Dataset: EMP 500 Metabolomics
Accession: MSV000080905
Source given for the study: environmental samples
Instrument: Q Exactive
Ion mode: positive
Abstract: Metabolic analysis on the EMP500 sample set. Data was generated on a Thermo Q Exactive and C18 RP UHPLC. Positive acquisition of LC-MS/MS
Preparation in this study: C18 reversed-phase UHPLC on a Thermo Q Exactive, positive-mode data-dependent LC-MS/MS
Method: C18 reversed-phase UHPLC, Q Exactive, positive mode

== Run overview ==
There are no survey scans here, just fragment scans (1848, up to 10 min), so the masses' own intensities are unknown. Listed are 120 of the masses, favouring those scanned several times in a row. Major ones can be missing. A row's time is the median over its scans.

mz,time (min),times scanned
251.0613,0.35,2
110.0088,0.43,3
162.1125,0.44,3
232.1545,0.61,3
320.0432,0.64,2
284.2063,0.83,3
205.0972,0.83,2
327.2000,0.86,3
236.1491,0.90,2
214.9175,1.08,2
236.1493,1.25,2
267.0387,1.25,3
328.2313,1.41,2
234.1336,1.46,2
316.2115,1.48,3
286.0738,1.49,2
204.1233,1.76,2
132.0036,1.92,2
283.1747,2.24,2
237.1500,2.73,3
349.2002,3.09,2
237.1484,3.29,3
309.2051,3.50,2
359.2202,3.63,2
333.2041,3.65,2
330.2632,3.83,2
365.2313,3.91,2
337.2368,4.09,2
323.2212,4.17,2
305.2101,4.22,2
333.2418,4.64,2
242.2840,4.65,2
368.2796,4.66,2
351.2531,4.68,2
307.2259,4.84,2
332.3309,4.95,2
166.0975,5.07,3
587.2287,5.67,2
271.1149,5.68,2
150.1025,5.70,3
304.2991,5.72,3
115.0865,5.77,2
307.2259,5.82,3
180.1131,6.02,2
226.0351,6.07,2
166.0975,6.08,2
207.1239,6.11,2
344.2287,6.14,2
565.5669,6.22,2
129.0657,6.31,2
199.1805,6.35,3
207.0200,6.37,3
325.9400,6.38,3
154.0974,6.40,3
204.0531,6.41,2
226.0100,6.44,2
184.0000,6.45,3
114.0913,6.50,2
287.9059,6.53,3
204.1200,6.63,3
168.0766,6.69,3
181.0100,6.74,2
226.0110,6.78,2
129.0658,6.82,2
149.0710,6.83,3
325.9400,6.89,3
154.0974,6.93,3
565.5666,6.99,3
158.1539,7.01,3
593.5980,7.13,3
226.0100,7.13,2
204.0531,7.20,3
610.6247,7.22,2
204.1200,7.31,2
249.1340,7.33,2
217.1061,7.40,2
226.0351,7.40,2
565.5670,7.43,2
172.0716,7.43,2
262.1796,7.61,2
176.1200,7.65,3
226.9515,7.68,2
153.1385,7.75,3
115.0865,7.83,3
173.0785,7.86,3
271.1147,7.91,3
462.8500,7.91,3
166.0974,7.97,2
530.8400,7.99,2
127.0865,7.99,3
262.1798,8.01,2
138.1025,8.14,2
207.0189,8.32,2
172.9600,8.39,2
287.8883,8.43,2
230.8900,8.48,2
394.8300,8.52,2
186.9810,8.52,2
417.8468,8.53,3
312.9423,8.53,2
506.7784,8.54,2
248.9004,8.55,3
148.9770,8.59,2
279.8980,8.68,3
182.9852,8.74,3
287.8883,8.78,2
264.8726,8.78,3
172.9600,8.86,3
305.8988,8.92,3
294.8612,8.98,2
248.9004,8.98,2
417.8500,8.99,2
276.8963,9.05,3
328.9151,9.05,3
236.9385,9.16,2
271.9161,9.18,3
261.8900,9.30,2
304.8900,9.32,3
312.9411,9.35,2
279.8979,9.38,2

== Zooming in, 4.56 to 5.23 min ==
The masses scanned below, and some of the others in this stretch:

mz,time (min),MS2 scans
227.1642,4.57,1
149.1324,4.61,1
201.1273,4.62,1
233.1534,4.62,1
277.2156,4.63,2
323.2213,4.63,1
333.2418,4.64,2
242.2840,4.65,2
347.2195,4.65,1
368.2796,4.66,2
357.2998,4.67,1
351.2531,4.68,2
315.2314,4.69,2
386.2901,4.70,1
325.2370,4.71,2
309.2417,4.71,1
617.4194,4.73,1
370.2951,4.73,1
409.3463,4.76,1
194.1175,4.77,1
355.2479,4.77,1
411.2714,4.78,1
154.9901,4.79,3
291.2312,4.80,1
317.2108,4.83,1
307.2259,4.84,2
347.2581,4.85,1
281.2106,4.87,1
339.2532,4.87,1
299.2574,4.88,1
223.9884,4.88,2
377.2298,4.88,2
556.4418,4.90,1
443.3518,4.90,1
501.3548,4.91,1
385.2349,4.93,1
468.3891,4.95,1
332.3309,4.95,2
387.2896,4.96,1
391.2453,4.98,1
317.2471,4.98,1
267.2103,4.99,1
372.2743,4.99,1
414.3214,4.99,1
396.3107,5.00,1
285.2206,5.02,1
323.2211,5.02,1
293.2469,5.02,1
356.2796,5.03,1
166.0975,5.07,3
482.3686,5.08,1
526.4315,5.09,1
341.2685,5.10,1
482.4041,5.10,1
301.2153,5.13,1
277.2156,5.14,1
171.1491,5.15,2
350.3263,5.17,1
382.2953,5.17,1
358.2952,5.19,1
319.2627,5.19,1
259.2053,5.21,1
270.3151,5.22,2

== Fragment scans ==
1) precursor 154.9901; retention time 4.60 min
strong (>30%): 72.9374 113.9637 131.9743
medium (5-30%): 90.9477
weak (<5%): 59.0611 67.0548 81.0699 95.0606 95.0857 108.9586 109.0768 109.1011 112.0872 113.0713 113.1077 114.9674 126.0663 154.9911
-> Reads as inorganic or metal-containing ion. (p = 0.80)

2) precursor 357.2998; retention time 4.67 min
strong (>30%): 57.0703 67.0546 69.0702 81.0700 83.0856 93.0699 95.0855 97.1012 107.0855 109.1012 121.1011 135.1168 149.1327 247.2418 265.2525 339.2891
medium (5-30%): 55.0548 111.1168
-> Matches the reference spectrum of MG 18:1: C21H40O4, ion [M+H]+. The chain is known only by its carbons and double bonds. Class: monoacylglycerol.
Peaks:
  339.2891 = C21H39O3+ (loss of H2O)
  265.2525 = C18H33O+ (loss of C3H8O3)
  247.2418 = C18H31+
  149.1327 = C11H17+
  135.1168 = C10H15+
  121.1011 = C9H13+
  111.1168 = C8H15+
  109.1012 = C8H13+
  107.0855 = C8H11+
  97.1012 = C7H13+
  95.0855 = C7H11+
  93.0699 = C7H9+
  83.0856 = C6H11+
  81.0700 = C6H9+
  69.0702 = C5H9+
  67.0546 = C5H7+
  57.0703 = C4H9+
  55.0548 = C4H7+

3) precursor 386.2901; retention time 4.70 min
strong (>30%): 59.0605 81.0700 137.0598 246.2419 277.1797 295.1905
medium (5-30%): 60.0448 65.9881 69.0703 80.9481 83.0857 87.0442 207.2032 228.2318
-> Tentative composition C21H40NO5+. (p = 0.76).
Peaks:
  246.2419 = C14H32NO2+ (loss of C7H8O3)
  228.2318 = C14H30NO+ (loss of C7H10O4)
  137.0598 = C8H9O2+
  87.0442 = C4H7O2+
  83.0857 = C6H11+
  81.0700 = C6H9+
  69.0703 = C5H9+
  60.0448 = C2H6NO+

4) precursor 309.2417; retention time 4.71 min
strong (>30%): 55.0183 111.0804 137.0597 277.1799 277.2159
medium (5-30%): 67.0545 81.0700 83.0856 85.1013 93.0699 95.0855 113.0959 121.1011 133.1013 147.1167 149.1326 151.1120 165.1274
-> Ion C19H33O3+, likely [M+H]+ of C19H32O3; structure open. (p = 0.94).
Peaks:
  277.2159 = C18H29O2+ (loss of CH4O)
  165.1274 = C11H17O+ (loss of C8H16O2)
  151.1120 = C10H15O+ (loss of C9H18O2)
  149.1326 = C11H17+ (loss of C8H16O3)
  147.1167 = C11H15+ (loss of C8H18O3)
  137.0597 = C8H9O2+ (loss of C11H24O)
  133.1013 = C10H13+ (loss of C9H20O3)
  121.1011 = C9H13+ (loss of C10H20O3)
  113.0959 = C7H13O+ (loss of C12H20O2)
  111.0804 = C7H11O+ (loss of C12H22O2)
  95.0855 = C7H11+
  93.0699 = C7H9+
  85.1013 = C6H13+
  83.0856 = C6H11+
  81.0700 = C6H9+
  67.0545 = C5H7+
  55.0183 = C3H3O+
Ranked candidates for C19H32O3 [M+H]+:
  CCCCCCC1C=CC(=O)C1CCCCCCC(=O)OC 0.10
  other 0.90

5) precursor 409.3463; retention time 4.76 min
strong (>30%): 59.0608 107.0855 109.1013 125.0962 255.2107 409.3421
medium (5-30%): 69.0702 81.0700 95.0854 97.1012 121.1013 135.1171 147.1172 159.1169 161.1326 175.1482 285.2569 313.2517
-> Composition C29H45O+; not identified further. (p = 0.91). Class: Steroids and steroid derivatives.
Peaks:
  409.3421 = C29H45O+ (precursor)
  313.2517 = C22H33O+ (loss of C7H12)
  285.2569 = C21H33+ (loss of C8H12O)
  255.2107 = C19H27+ (loss of C10H18O)
  175.1482 = C13H19+
  161.1326 = C12H17+
  159.1169 = C12H15+
  147.1172 = C11H15+
  135.1171 = C10H15+
  125.0962 = C8H13O+
  121.1013 = C9H13+
  109.1013 = C8H13+
  107.0855 = C8H11+
  97.1012 = C7H13+
  95.0854 = C7H11+
  81.0700 = C6H9+
  69.0702 = C5H9+
Ranked candidates:
  CC(CCC1=CCCC=C1)C1CCC2C3CC=C4CC(O)CCC4(C)C3CCC12C as [M+H]+ 0.10
  C=C(C)C(C=CC(C)C1CCC2C3=CC=C4CC(O)CCC4(C)C3CCC21C)CC as [M+H]+ 0.04
  C=C1C(=CC=C2CCCC3(C)C2CCC3C(C)CCCC(C)(C)O)CC(O)C(C)(C)C1O as [M+H-2H2O]+ 0.04
  other 0.82

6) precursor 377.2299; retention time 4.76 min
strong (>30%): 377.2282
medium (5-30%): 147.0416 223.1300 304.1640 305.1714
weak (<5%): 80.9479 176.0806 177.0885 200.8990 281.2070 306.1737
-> Ion C20H34NaO5+, likely [M+Na]+ of C20H34O5; structure open. (p = 0.82).
Peaks:
  377.2282 = C20H34NaO5+ (precursor)
  305.1714 = C16H26NaO4+ (loss of C4H8O)
  304.1640 = C16H25NaO4+•
  281.2070 = C15H30NaO3+ (loss of C5H4O2)
  223.1300 = C11H20NaO3+ (loss of C9H14O2)
  177.0885 = C9H14NaO2+
  147.0416 = C7H8NaO2+

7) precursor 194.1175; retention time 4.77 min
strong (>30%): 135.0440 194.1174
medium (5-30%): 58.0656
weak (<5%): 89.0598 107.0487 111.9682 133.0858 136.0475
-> Ion C11H16NO2+, likely [M]+ of C11H16NO2; structure open. (p = 0.88).
Peaks:
  194.1174 = C11H16NO2+ (precursor)
  135.0440 = C8H7O2+ (loss of C3H9N)
  107.0487 = C7H7O+ (loss of C4H9NO)
  58.0656 = C3H8N+ (loss of C8H8O2)
Ranked candidates for C11H16NO2 [M]+:
  (4-carboxyphenyl)methyl-trimethylazanium, C[N+](C)(C)Cc1ccc(C(=O)O)cc1 0.57
  (3-carboxyphenyl)methyl-trimethylazanium, C[N+](C)(C)Cc1cccc(C(=O)O)c1 0.06
  other 0.37

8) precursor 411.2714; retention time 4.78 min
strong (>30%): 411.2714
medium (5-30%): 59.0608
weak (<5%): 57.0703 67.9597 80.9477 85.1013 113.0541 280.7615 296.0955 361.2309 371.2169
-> By mass alone: 85.1013 C6H13+, 59.0608 C2H7N2+, 57.0703 C4H9+.

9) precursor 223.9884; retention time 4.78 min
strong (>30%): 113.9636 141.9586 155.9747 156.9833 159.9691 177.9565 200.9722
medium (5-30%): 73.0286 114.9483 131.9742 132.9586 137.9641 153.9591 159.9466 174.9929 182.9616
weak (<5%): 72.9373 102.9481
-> Reads as inorganic or metal-containing ion. (p = 0.80)

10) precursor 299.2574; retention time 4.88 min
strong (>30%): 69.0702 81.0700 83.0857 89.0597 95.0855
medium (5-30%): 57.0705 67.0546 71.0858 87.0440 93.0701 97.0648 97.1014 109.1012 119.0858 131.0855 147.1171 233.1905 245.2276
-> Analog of FA 18:2; mass difference +18.0106, +H2O. (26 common, 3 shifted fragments) That gives C18H35O3+. Treat the relationship as a lead only.
Peaks:
  147.1171 = C11H15+
  131.0855 = C10H11+
  119.0858 = C9H11+
  109.1012 = C8H13+ (loss of C10H22O3)
  97.1014 = C7H13+
  97.0648 = C6H9O+
  95.0855 = C7H11+
  93.0701 = C7H9+
  83.0857 = C6H11+
  81.0700 = C6H9+
  71.0858 = C5H11+
  69.0702 = C5H9+
  67.0546 = C5H7+
  57.0705 = C4H9+

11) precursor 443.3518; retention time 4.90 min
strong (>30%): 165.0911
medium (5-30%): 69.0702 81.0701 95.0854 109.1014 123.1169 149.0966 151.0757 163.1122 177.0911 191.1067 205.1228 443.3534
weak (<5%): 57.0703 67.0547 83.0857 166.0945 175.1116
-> Composition C29H47O3+; not identified further. (p = 1.00). Class: Prenol lipids.
Peaks:
  443.3534 = C29H47O3+ (precursor)
  205.1228 = C13H17O2+
  191.1067 = C12H15O2+
  177.0911 = C11H13O2+
  165.0911 = C10H13O2+
  163.1122 = C11H15O+
  151.0757 = C9H11O2+
  149.0966 = C10H13O+
  123.1169 = C9H15+
  109.1014 = C8H13+
  95.0854 = C7H11+
  81.0701 = C6H9+
  69.0702 = C5H9+
  57.0703 = C4H9+
Ranked candidates:
  13'-carboxy-alpha-tocopherol, Cc1c(C)c2c(c(C)c1O)CCC(C)(CCCC(C)CCCC(C)CCCC(C)C(=O)O)O2 as [M+H-H2O]+ 0.09
  CC(C=O)=CCCC(C)CCCC(C)CCCC1(C)CCc2c(C)c(O)c(C)c(C)c2O1 as [M+H]+ (in silico) 0.03
  other 0.88

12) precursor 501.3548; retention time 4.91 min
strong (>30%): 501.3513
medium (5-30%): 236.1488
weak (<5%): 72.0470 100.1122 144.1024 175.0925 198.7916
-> Tentative composition C29H50NaO5+. Another ion of the same compound would help confirm this.

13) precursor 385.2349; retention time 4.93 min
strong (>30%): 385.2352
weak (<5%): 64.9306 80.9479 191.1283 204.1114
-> Composition C22H34NaO4+; not identified further. Another ion of the same compound would help confirm this. (p = 0.95).
Peaks:
  385.2352 = C22H34NaO4+ (precursor)
  191.1283 = C9H19O4+ (loss of C13H15Na)

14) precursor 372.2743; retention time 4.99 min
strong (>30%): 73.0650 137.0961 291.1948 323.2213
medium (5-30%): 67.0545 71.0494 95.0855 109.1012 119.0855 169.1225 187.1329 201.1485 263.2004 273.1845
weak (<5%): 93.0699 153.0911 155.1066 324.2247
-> Composition C20H38NO5+; not identified further. (p = 0.99).
Peaks:
  323.2213 = C19H31O4+
  291.1948 = C18H27O3+
  273.1845 = C18H25O2+
  263.2004 = C17H27O2+
  201.1485 = C11H21O3+ (loss of C9H17NO2)
  187.1329 = C10H19O3+ (loss of C10H19NO2)
  169.1225 = C10H17O2+
  155.1066 = C9H15O2+
  137.0961 = C9H13O+
  119.0855 = C9H11+
  109.1012 = C8H13+
  95.0855 = C7H11+
  93.0699 = C7H9+
  73.0650 = C4H9O+
  71.0494 = C4H7O+
  67.0545 = C5H7+

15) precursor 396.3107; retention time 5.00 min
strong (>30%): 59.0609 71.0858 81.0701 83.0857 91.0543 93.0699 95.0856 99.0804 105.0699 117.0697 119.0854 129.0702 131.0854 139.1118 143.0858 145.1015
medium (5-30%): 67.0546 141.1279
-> Composition C23H42NO4+; not identified further. (p = 1.00).
Peaks:
  145.1015 = C11H13+
  143.0858 = C11H11+
  141.1279 = C9H17O+
  139.1118 = C9H15O+
  131.0854 = C10H11+
  129.0702 = C10H9+
  119.0854 = C9H11+
  117.0697 = C9H9+
  105.0699 = C8H9+
  99.0804 = C6H11O+
  95.0856 = C7H11+
  93.0699 = C7H9+
  91.0543 = C7H7+
  83.0857 = C6H11+
  81.0701 = C6H9+
  71.0858 = C5H11+
  67.0546 = C5H7+

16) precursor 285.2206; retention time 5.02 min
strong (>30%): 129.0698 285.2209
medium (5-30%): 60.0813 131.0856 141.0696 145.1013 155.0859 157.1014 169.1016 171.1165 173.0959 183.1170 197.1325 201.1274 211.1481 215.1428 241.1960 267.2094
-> Composition C20H29O+; not identified further. (p = 1.00).
Peaks:
  285.2209 = C20H29O+ (precursor)
  267.2094 = C20H27+ (loss of H2O)
  241.1960 = C18H25+ (loss of C2H4O)
  215.1428 = C15H19O+ (loss of C5H10)
  211.1481 = C16H19+ (loss of C4H10O)
  201.1274 = C14H17O+ (loss of C6H12)
  197.1325 = C15H17+ (loss of C5H12O)
  183.1170 = C14H15+ (loss of C6H14O)
  173.0959 = C12H13O+ (loss of C8H16)
  171.1165 = C13H15+ (loss of C7H14O)
  169.1016 = C13H13+ (loss of C7H16O)
  157.1014 = C12H13+ (loss of C8H16O)
  155.0859 = C12H11+ (loss of C8H18O)
  145.1013 = C11H13+ (loss of C9H16O)
  141.0696 = C11H9+ (loss of C9H20O)
  131.0856 = C10H11+ (loss of C10H18O)
  129.0698 = C10H9+ (loss of C10H20O)

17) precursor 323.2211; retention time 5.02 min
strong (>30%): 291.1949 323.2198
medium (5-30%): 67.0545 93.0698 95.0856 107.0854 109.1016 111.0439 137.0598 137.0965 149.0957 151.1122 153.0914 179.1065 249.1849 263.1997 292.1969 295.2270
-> Composition C19H31O4+; not identified further. (p = 0.99).
Peaks:
  323.2198 = C19H31O4+ (precursor)
  295.2270 = C18H31O3+ (loss of CO)
  291.1949 = C18H27O3+ (loss of CH4O)
  263.1997 = C17H27O2+ (loss of C2H4O2)
  249.1849 = C16H25O2+ (loss of C3H6O2)
  179.1065 = C11H15O2+ (loss of C8H16O2)
  153.0914 = C9H13O2+ (loss of C10H18O2)
  151.1122 = C10H15O+ (loss of C9H16O3)
  149.0957 = C10H13O+ (loss of C9H18O3)
  137.0965 = C9H13O+ (loss of C10H18O3)
  137.0598 = C8H9O2+ (loss of C11H22O2)
  111.0439 = C6H7O2+
  109.1016 = C8H13+
  107.0854 = C8H11+
  95.0856 = C7H11+
  93.0698 = C7H9+
  67.0545 = C5H7+

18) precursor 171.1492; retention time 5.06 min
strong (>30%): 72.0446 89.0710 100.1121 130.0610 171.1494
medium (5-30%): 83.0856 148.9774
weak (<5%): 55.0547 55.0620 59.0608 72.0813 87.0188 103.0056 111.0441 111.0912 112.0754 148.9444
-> Ion C9H19N2O+, likely [M+H]+ of C9H18N2O; structure open. (p = 0.92).
Peaks:
  171.1494 = C9H19N2O+ (precursor)
  111.0912 = C6H11N2+ (loss of C3H8O)
  100.1121 = C6H14N+ (loss of C3H5NO)
  89.0710 = C3H9N2O+ (loss of C6H10)
  83.0856 = C6H11+ (loss of C3H8N2O)
  72.0446 = C3H6NO+ (loss of C6H13N)
  59.0608 = C2H7N2+ (loss of C7H12O)
  55.0547 = C4H7+ (loss of C5H12N2O)

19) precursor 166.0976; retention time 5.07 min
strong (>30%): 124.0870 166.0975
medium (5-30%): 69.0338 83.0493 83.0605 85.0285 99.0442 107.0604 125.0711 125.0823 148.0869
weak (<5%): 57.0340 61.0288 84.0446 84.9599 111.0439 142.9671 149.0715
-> Ion C8H12N3O+, likely [M+H]+ of C8H11N3O; structure open. (p = 0.94).
Peaks:
  166.0975 = C8H12N3O+ (precursor)
  149.0715 = C8H9N2O+ (loss of NH3)
  148.0869 = C8H10N3+ (loss of H2O)
  125.0711 = C6H9N2O+ (loss of C2H3N)
  124.0870 = C6H10N3+ (loss of C2H2O)
  107.0604 = C6H7N2+ (loss of C2H5NO)
  84.0446 = C4H6NO+ (loss of C4H6N2)
  83.0605 = C4H7N2+ (loss of C4H5NO)
  83.0493 = C5H7O+ (loss of C3H5N3)
  69.0338 = C4H5O+ (loss of C4H7N3)
  57.0340 = C3H5O+ (loss of C5H7N3)
Ranked candidates for C8H11N3O [M+H]+:
  N-(2,5-dimethylpyrimidin-4-yl)acetamide, CC(=O)Nc1nc(C)ncc1C (in silico) 0.07
  1-(4,6-dimethyl-1,3,5-triazin-2-yl)prop-1-en-2-ol, CC(O)=Cc1nc(C)nc(C)n1 0.05
  other 0.88

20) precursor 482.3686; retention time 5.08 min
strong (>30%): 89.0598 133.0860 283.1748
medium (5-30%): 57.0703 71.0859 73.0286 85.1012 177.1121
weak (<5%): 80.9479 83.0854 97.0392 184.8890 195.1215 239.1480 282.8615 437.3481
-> Ion C24H52NO8+, likely [M+NH4]+ of C24H48O8; structure open. (p = 0.95). Class: Carboxylic acids and derivatives.
Peaks:
  437.3481 = C23H49O7+ (loss of CH3NO)
  283.1748 = C12H27O7+ (loss of C12H25NO)
  177.1121 = C8H17O4+
  133.0860 = C6H13O3+
  89.0598 = C4H9O2+
  85.1012 = C6H13+
  73.0286 = C3H5O2+
  71.0859 = C5H11+
  57.0703 = C4H9+
Ranked candidates for C24H48O8 [M+NH4]+:
  CCCCCCCCCCCOCCOCCOCCOCCOCCOCCOC=O (in silico) 0.06
  CCCCCCCCCCCC(=O)OCCOCCOCCOCCOCCOCCO 0.04
  other 0.90

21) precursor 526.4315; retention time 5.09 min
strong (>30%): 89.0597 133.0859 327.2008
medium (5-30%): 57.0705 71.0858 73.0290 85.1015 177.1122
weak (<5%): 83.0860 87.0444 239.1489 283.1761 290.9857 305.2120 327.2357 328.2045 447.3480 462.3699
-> Ion C27H60NO8+, likely [M+NH4]+ of C27H56O8; structure open. (p = 0.97).
Peaks:
  327.2008 = C14H31O8+ (loss of C13H29N)
  85.1015 = C6H13+
  73.0290 = C3H5O2+
  71.0858 = C5H11+
  57.0705 = C4H9+
Ranked candidates for C27H56O8 [M+NH4]+:
  CCCCCCCCCCCCCOCCOCCOCCOCCOCCOCCOCCO 0.19
  CCCCCCCCCCCC(C)OCCOCCOCCOCCOCCOCCOCCO (in silico) 0.10
  other 0.71

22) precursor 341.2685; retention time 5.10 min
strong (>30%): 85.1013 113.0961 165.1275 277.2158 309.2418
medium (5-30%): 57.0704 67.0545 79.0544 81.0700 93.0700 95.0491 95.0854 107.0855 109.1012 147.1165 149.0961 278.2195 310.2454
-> Ion C20H37O4+, likely [M+H]+ of C20H36O4; structure open. (p = 0.95).
Peaks:
  309.2418 = C19H33O3+ (loss of CH4O)
  277.2158 = C18H29O2+
  165.1275 = C11H17O+ (loss of C9H20O3)
  149.0961 = C10H13O+
  147.1165 = C11H15+
  113.0961 = C7H13O+
  109.1012 = C8H13+
  107.0855 = C8H11+
  95.0854 = C7H11+
  95.0491 = C6H7O+
  93.0700 = C7H9+
  85.1013 = C6H13+
  81.0700 = C6H9+
  79.0544 = C6H7+
  67.0545 = C5H7+
  57.0704 = C4H9+

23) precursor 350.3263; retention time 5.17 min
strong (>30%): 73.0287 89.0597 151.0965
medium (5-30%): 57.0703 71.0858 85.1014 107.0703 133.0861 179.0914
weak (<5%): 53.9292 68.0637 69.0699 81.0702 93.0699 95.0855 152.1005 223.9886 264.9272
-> [M+NH4]+ of C19H40O4; a weak lead is 2-[2-(2-tridecoxyethoxy)ethoxy]ethanol, CCCCCCCCCCCCCOCCOCCOCCO or something close to it. (p = 0.64). Class: Organooxygen compounds.
Peaks:
  151.0965 = C6H15O4+ (loss of C13H29N)
  107.0703 = C4H11O3+
  85.1014 = C6H13+
  73.0287 = C3H5O2+
  71.0858 = C5H11+
  57.0703 = C4H9+

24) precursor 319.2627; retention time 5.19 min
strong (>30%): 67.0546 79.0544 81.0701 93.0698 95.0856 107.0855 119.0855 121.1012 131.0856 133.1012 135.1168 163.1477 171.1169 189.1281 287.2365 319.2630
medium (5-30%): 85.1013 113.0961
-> Tentatively the lipid FA 20:3;O methyl ester (C21H36O3, [M+H-H2O]+). (p = 0.72).
Peaks:
  319.2630 = C21H35O2+ (precursor)
  287.2365 = C20H31O+ (loss of CH4O)
  189.1281 = C13H17O+ (loss of C8H18O)
  171.1169 = C13H15+
  163.1477 = C12H19+ (loss of C9H16O2)
  135.1168 = C10H15+ (loss of C11H20O2)
  133.1012 = C10H13+ (loss of C11H22O2)
  131.0856 = C10H11+ (loss of C11H24O2)
  121.1012 = C9H13+ (loss of C12H22O2)
  119.0855 = C9H11+
  113.0961 = C7H13O+
  107.0855 = C8H11+
  95.0856 = C7H11+
  93.0698 = C7H9+
  85.1013 = C6H13+
  81.0701 = C6H9+
  79.0544 = C6H7+
  67.0546 = C5H7+

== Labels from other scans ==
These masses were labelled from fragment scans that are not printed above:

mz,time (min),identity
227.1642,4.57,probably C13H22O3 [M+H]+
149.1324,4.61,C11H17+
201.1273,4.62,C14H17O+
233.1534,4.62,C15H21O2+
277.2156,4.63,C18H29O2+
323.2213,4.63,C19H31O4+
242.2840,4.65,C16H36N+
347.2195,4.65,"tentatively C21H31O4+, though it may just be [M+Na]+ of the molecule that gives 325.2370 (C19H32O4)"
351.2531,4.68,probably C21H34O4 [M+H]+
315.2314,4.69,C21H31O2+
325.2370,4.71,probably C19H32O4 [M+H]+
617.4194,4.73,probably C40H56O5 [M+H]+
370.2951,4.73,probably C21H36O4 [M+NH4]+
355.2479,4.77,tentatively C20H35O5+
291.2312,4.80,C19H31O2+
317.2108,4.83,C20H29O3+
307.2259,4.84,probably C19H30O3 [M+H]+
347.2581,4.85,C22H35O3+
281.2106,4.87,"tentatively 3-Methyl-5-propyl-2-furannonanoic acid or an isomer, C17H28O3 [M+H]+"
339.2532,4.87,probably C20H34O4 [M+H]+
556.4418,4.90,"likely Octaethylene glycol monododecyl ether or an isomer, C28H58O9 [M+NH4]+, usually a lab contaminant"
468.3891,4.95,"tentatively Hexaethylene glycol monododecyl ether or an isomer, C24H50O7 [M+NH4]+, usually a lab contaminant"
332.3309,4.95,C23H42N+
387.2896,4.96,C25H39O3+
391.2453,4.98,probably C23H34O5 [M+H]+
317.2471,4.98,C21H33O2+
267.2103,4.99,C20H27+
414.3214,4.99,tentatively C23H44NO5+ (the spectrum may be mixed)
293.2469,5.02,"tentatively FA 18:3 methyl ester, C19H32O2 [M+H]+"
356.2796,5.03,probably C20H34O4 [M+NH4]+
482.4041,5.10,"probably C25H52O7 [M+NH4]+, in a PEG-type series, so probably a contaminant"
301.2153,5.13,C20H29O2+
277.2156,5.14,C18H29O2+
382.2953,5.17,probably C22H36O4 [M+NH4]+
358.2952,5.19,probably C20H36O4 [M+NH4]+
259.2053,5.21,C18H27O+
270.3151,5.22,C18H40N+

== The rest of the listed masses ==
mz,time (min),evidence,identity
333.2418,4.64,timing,probably [M+H-H2O]+ of the molecule that gives 351.2531 (C21H34O4)
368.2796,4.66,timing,probably [M+NH4]+ of the molecule that gives 351.2531 (C21H34O4)
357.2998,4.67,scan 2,"putatively MG 18:1, C21H40O4 [M+H]+"
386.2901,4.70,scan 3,tentatively C21H40NO5+
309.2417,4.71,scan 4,probably C19H32O3 [M+H]+
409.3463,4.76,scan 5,C29H45O+
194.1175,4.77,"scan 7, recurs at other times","probably C11H16NO2 [M]+ (perhaps background, or a peak's tail)"
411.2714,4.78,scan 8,not assigned
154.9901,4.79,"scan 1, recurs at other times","probably an inorganic or metal-containing ion (perhaps background, or a peak's tail)"
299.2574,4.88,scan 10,C18H35O3+
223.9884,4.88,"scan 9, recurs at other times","probably an inorganic or metal-containing ion (perhaps background, or a peak's tail)"
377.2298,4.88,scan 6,probably C20H34O5 [M+Na]+
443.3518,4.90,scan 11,C29H47O3+
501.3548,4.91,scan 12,tentatively C29H50NaO5+
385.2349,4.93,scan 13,probably C22H34NaO4+
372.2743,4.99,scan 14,C20H38NO5+
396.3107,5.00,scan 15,C23H42NO4+
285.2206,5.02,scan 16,C20H29O+
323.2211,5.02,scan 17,C19H31O4+
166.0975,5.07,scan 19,probably C8H11N3O [M+H]+
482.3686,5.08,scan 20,probably C24H48O8 [M+NH4]+
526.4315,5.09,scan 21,"probably C27H56O8 [M+NH4]+, in a PEG-type series, so probably a contaminant"
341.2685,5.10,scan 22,probably C20H36O4 [M+H]+
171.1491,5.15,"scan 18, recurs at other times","probably C9H18N2O [M+H]+ (perhaps background, or a peak's tail)"
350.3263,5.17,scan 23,"tentatively 2-[2-(2-tridecoxyethoxy)ethoxy]ethanol or an isomer, C19H40O4 [M+NH4]+, usually a lab contaminant"
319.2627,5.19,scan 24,"tentatively FA 20:3;O methyl ester, C21H36O3 [M+H-H2O]+"

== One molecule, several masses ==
- At 4.68 min, 3 masses probably come from one molecule, C21H34O4: 351.2531 [M+H]+, 368.2796 [M+NH4]+ and 333.2418 [M+H-H2O]+.